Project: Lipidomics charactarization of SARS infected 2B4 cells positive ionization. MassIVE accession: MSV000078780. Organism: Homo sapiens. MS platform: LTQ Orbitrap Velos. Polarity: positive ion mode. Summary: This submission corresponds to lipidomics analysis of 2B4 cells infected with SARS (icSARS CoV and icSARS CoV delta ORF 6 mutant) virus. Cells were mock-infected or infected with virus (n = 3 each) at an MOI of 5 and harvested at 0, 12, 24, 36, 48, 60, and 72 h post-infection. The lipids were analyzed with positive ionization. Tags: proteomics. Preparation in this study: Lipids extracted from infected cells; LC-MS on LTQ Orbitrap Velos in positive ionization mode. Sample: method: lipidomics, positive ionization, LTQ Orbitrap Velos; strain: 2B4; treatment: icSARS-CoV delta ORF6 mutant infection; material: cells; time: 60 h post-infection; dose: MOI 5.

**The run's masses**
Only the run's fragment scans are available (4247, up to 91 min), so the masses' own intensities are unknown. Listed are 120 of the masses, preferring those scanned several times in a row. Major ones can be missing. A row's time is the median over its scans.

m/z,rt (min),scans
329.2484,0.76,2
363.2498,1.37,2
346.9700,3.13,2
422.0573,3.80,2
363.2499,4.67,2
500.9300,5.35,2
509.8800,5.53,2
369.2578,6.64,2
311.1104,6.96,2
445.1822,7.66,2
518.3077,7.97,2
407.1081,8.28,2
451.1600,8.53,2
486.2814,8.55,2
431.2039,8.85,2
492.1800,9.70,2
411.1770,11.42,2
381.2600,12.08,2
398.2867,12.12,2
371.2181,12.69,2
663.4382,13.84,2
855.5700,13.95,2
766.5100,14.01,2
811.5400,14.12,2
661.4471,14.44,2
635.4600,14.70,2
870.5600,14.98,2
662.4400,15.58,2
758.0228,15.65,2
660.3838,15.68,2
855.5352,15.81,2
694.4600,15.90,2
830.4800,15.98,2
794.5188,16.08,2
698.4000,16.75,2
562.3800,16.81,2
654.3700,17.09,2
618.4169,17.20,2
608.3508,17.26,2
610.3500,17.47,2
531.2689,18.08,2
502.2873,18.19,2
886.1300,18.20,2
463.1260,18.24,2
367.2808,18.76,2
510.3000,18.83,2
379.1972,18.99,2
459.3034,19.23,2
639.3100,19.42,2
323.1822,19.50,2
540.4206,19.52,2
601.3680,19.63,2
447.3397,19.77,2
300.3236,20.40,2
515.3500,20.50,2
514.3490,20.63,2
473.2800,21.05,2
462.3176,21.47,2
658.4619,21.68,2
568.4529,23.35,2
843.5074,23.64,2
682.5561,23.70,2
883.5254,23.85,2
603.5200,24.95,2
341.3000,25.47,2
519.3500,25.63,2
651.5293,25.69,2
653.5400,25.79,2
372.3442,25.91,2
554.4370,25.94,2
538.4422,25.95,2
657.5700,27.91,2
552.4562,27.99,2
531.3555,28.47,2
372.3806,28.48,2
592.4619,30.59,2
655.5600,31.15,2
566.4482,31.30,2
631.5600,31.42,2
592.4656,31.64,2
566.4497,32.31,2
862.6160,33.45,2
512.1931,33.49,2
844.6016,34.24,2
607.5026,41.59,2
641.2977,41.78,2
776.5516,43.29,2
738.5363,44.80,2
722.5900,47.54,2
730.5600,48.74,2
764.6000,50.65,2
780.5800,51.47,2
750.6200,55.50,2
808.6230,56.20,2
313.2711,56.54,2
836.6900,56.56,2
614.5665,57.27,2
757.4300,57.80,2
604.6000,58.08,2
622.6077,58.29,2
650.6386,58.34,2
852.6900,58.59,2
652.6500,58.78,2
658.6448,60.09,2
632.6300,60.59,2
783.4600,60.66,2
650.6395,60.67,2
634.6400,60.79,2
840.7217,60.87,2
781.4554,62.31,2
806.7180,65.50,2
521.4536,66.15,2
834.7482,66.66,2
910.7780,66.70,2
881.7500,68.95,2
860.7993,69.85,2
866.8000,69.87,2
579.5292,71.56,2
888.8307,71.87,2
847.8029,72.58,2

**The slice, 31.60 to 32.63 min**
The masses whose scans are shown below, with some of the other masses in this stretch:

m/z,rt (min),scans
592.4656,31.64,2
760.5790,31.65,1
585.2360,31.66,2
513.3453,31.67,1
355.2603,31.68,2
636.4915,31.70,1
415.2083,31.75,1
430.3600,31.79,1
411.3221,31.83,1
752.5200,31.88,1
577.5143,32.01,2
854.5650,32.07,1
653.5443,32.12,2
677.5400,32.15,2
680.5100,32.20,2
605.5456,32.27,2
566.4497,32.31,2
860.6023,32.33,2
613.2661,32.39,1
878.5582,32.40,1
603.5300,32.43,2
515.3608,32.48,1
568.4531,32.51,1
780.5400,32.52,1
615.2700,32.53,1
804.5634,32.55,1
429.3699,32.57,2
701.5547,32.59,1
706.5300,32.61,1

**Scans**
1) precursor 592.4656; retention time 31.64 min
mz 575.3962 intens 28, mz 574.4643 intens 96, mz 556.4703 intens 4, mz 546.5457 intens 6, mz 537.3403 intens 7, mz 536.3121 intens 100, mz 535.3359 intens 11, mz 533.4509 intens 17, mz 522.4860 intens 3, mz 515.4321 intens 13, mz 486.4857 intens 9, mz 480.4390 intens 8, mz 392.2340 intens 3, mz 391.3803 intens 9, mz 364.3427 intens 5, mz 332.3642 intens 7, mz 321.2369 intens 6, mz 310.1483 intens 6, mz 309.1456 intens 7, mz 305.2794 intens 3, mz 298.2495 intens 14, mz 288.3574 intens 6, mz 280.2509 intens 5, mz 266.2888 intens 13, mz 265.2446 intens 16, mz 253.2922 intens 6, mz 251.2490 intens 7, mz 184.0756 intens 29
Best ion formula, uncertain: C32H67NO6P+.

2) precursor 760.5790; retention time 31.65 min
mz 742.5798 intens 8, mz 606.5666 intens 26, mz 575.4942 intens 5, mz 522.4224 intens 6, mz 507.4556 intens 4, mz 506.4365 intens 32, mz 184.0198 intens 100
Best ion formula, uncertain: C42H83NO8P+. This scan alone may not settle the call.

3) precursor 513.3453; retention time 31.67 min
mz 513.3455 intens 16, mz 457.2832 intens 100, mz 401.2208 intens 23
Best ion formula, uncertain: C32H50O3P+.
Peak assignments:
401.2208: C24H34O3P+ loss of C8H16
457.2832: C28H42O3P+ loss of C4H8
513.3455: C32H50O3P+ (precursor)
Ranked candidates for C32H49O3P [M+H]+:
CC(C)COp1oc2c(C(C)(C)C)cc(C(C)(C)C)cc2c2cc(C(C)(C)C)cc(C(C)(C)C)c2o1 0.12
CCCCOp1oc2c(C(C)(C)C)cc(C(C)(C)C)cc2c2cc(C(C)(C)C)cc(C(C)(C)C)c2o1 (in silico) 0.08
CC(C)COp1oc2c(CC(C)C)cc(CC(C)C)cc2c2cc(CC(C)C)cc(CC(C)C)c2o1 0.04
something else 0.76

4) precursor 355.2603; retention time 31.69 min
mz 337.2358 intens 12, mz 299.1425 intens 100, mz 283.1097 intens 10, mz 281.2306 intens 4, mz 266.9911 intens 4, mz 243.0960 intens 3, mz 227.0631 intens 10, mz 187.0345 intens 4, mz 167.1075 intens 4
Best ion formula, uncertain: C24H35O2+. This scan alone may not settle the call. Some main peaks are unassigned, so the spectrum may be mixed.

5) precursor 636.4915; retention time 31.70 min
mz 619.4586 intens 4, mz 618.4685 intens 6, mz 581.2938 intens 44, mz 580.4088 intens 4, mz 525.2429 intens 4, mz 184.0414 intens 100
Best ion formula, uncertain: C34H71NO7P+. This scan alone may not settle the call.

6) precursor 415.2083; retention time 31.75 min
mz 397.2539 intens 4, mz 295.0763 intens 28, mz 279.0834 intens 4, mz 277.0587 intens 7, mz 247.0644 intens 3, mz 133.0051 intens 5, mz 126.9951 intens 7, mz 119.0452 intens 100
Best ion formula, uncertain: C24H31O6+. This scan alone may not settle the call. Some main peaks are unassigned, so the spectrum may be mixed.

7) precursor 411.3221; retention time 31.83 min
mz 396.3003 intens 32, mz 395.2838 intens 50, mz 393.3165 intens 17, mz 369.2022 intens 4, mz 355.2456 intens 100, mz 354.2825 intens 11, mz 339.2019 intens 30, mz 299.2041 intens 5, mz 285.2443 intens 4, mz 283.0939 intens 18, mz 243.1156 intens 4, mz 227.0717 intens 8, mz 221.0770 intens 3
Best ion formula, uncertain: C28H43O2+. This scan alone may not settle the call. Some main peaks are unassigned, so the spectrum may be mixed.

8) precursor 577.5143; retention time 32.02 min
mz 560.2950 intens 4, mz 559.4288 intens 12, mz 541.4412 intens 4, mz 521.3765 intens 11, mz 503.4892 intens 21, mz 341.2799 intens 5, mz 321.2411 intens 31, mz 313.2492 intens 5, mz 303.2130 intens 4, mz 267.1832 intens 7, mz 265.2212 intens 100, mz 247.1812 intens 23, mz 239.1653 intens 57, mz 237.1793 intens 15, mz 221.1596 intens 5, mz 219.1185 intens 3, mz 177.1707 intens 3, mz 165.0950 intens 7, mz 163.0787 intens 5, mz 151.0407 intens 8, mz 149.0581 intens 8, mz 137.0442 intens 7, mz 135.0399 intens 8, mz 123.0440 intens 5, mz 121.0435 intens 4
The ion is C37H69O4+. This scan alone may not settle the call.

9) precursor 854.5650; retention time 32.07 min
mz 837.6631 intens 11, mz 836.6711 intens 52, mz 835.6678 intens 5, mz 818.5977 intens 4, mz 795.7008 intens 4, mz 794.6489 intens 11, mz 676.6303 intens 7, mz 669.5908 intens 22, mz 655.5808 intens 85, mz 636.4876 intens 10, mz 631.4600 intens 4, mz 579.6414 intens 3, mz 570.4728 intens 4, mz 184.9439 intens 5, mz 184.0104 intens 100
Best ion formula, uncertain: C50H81NO8P+. This scan alone may not settle the call.

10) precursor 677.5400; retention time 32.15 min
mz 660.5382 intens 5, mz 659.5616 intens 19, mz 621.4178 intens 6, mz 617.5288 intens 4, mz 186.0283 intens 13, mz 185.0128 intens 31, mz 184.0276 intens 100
Best ion formula, uncertain: C43H74NaO4+. This ion alone may not settle the call.
Peak assignments:
186.0283: C9H7NaO3+•

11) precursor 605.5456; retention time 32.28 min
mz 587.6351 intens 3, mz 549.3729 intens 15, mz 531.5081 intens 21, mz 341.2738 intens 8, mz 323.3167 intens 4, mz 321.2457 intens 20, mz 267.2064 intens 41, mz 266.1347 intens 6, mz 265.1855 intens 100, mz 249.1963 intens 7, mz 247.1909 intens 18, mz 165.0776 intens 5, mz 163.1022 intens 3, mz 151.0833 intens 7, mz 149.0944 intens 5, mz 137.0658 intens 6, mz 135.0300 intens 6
The ion is C39H73O4+. This scan alone may not settle the call.

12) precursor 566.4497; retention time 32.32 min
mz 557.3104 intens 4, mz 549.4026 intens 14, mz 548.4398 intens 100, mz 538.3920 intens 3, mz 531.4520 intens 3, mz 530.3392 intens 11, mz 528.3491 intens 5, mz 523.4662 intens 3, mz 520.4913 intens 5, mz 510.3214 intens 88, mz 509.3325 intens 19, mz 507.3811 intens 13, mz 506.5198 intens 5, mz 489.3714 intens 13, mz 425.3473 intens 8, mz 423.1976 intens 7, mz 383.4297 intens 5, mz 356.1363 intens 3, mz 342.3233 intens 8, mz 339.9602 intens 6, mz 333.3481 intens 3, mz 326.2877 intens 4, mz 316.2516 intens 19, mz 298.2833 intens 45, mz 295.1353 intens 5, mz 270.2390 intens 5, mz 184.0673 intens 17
The ion is C30H65NO6P+. This scan alone may not settle the call.

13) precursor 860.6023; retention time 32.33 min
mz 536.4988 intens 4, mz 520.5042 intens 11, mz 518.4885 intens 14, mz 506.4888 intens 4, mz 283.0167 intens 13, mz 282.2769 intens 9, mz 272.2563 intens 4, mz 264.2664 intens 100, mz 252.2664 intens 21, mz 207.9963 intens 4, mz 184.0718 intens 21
C46H86NO13+; most likely C46H85NO13 as [M+H]+. No structure assigned. Likely class: Sphingolipids.
Peak assignments:
252.2664: C17H34N+
264.2664: C18H34N+
272.2563: C16H34NO2+
282.2769: C18H36NO+
518.4885: C34H64NO2+
520.5042: C34H66NO2+
536.4988: C34H66NO3+

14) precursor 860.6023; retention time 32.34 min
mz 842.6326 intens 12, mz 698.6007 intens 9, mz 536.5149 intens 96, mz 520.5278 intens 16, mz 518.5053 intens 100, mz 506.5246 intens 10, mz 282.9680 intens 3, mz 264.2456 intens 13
The ion is C46H86NO13+. This scan alone may not settle the call.

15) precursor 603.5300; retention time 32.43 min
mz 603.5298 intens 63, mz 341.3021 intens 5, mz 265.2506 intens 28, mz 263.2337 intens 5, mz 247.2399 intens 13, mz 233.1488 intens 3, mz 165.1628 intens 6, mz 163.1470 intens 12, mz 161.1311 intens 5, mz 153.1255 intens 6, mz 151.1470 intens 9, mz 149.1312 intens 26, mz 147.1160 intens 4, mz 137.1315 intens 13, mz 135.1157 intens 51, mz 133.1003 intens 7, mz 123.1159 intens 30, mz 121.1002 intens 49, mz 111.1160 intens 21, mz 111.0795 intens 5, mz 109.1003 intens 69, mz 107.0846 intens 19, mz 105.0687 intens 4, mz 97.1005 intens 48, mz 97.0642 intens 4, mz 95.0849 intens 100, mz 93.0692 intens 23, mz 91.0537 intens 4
C39H71O4+; most likely C39H72O5 as [M+H-H2O]+. No structure assigned. Likely class: Glycerolipids.
Peak assignments:
93.0692: C7H9+
95.0849: C7H11+
97.0642: C6H9O+
97.1005: C7H13+
105.0687: C8H9+
107.0846: C8H11+
109.1003: C8H13+
111.0795: C7H11O+
111.1160: C8H15+
121.1002: C9H13+
123.1159: C9H15+
133.1003: C10H13+
135.1157: C10H15+
137.1315: C10H17+
147.1160: C11H15+
149.1312: C11H17+
151.1470: C11H19+
153.1255: C10H17O+
161.1311: C12H17+
163.1470: C12H19+
165.1628: C12H21+
247.2399: C18H31+
263.2337: C18H31O+
265.2506: C18H33O+
341.3021: C21H41O3+
603.5298: C39H71O4+ (precursor)

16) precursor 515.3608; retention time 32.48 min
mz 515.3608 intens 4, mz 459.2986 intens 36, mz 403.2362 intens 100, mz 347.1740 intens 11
[M+H]+ of C32H51O3P; a weak lead is Irgafos 38, CCOP(Oc1c(C)cc(C(C)(C)C)cc1C(C)(C)C)Oc1c(C)cc(C(C)(C)C)cc1C(C)(C)C or something close to it. Likely class: Benzene and substituted derivatives.
Peak assignments:
347.1740: C20H28O3P+ loss of C12H24
403.2362: C24H36O3P+ loss of C8H16
459.2986: C28H44O3P+ loss of C4H8
515.3608: C32H52O3P+ (precursor)
Ranked candidates for C32H51O3P [M+H]+:
Irgafos 38, CCOP(Oc1c(C)cc(C(C)(C)C)cc1C(C)(C)C)Oc1c(C)cc(C(C)(C)C)cc1C(C)(C)C 0.21
CCCCOP(Oc1ccc(C(C)(C)C)cc1C(C)(C)C)Oc1ccc(C(C)(C)C)cc1C(C)(C)C (in silico) 0.07
tert-butyl bis(2,4-ditert-butylphenyl) phosphite, CC(C)(C)OP(Oc1ccc(C(C)(C)C)cc1C(C)(C)C)Oc1ccc(C(C)(C)C)cc1C(C)(C)C 0.07
something else 0.65

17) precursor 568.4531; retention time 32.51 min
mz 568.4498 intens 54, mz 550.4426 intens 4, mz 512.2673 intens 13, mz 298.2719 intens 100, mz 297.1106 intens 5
Level 4: C33H61NO6 | [M+H]+.
Peak assignments:
298.2719: C18H36NO2+
550.4426: C33H60NO5+ loss of H2O
568.4498: C33H62NO6+ (precursor)

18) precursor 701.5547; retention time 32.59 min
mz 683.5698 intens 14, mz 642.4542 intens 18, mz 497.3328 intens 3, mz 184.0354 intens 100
C39H78N2O6P+; most likely C39H77N2O6P as [M+H]+. No structure assigned. Likely class: Sphingolipids. This scan alone may not settle the call.
Peak assignments:
184.0354: C4H11NO5P+

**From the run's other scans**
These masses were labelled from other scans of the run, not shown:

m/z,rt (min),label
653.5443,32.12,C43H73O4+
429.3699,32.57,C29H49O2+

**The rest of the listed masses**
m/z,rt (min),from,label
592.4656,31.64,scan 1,tentatively C32H67NO6P+
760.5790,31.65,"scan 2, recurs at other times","tentatively C42H83NO8P+ (perhaps background, or a peak's tail)"
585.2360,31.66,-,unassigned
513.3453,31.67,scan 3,tentatively C32H50O3P+
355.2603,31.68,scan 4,tentatively C24H35O2+ (the spectrum may be mixed)
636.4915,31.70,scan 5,tentatively C34H71NO7P+
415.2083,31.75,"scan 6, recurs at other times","tentatively C24H31O6+ (the spectrum may be mixed) (perhaps background, or a peak's tail)"
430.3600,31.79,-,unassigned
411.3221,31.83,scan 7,tentatively C28H43O2+ (the spectrum may be mixed)
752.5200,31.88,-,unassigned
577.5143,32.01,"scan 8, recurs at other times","probably C37H69O4+ (perhaps background, or a peak's tail)"
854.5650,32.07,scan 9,tentatively C50H81NO8P+
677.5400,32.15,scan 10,tentatively C43H74NaO4+
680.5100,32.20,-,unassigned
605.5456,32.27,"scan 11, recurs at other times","probably C39H73O4+ (perhaps background, or a peak's tail)"
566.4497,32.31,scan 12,probably C30H65NO6P+
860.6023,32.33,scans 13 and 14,probably C46H85NO13 [M+H]+
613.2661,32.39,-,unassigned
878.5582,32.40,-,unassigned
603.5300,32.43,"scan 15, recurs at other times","probably C39H72O5 [M+H-H2O]+ (perhaps background, or a peak's tail)"
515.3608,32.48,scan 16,"tentatively Irgafos 38 or an isomer, C32H51O3P [M+H]+, usually a lab contaminant"
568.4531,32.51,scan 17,probably C33H61NO6 [M+H]+
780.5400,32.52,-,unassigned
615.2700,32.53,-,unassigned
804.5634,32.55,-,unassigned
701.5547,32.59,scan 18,probably C39H77N2O6P [M+H]+
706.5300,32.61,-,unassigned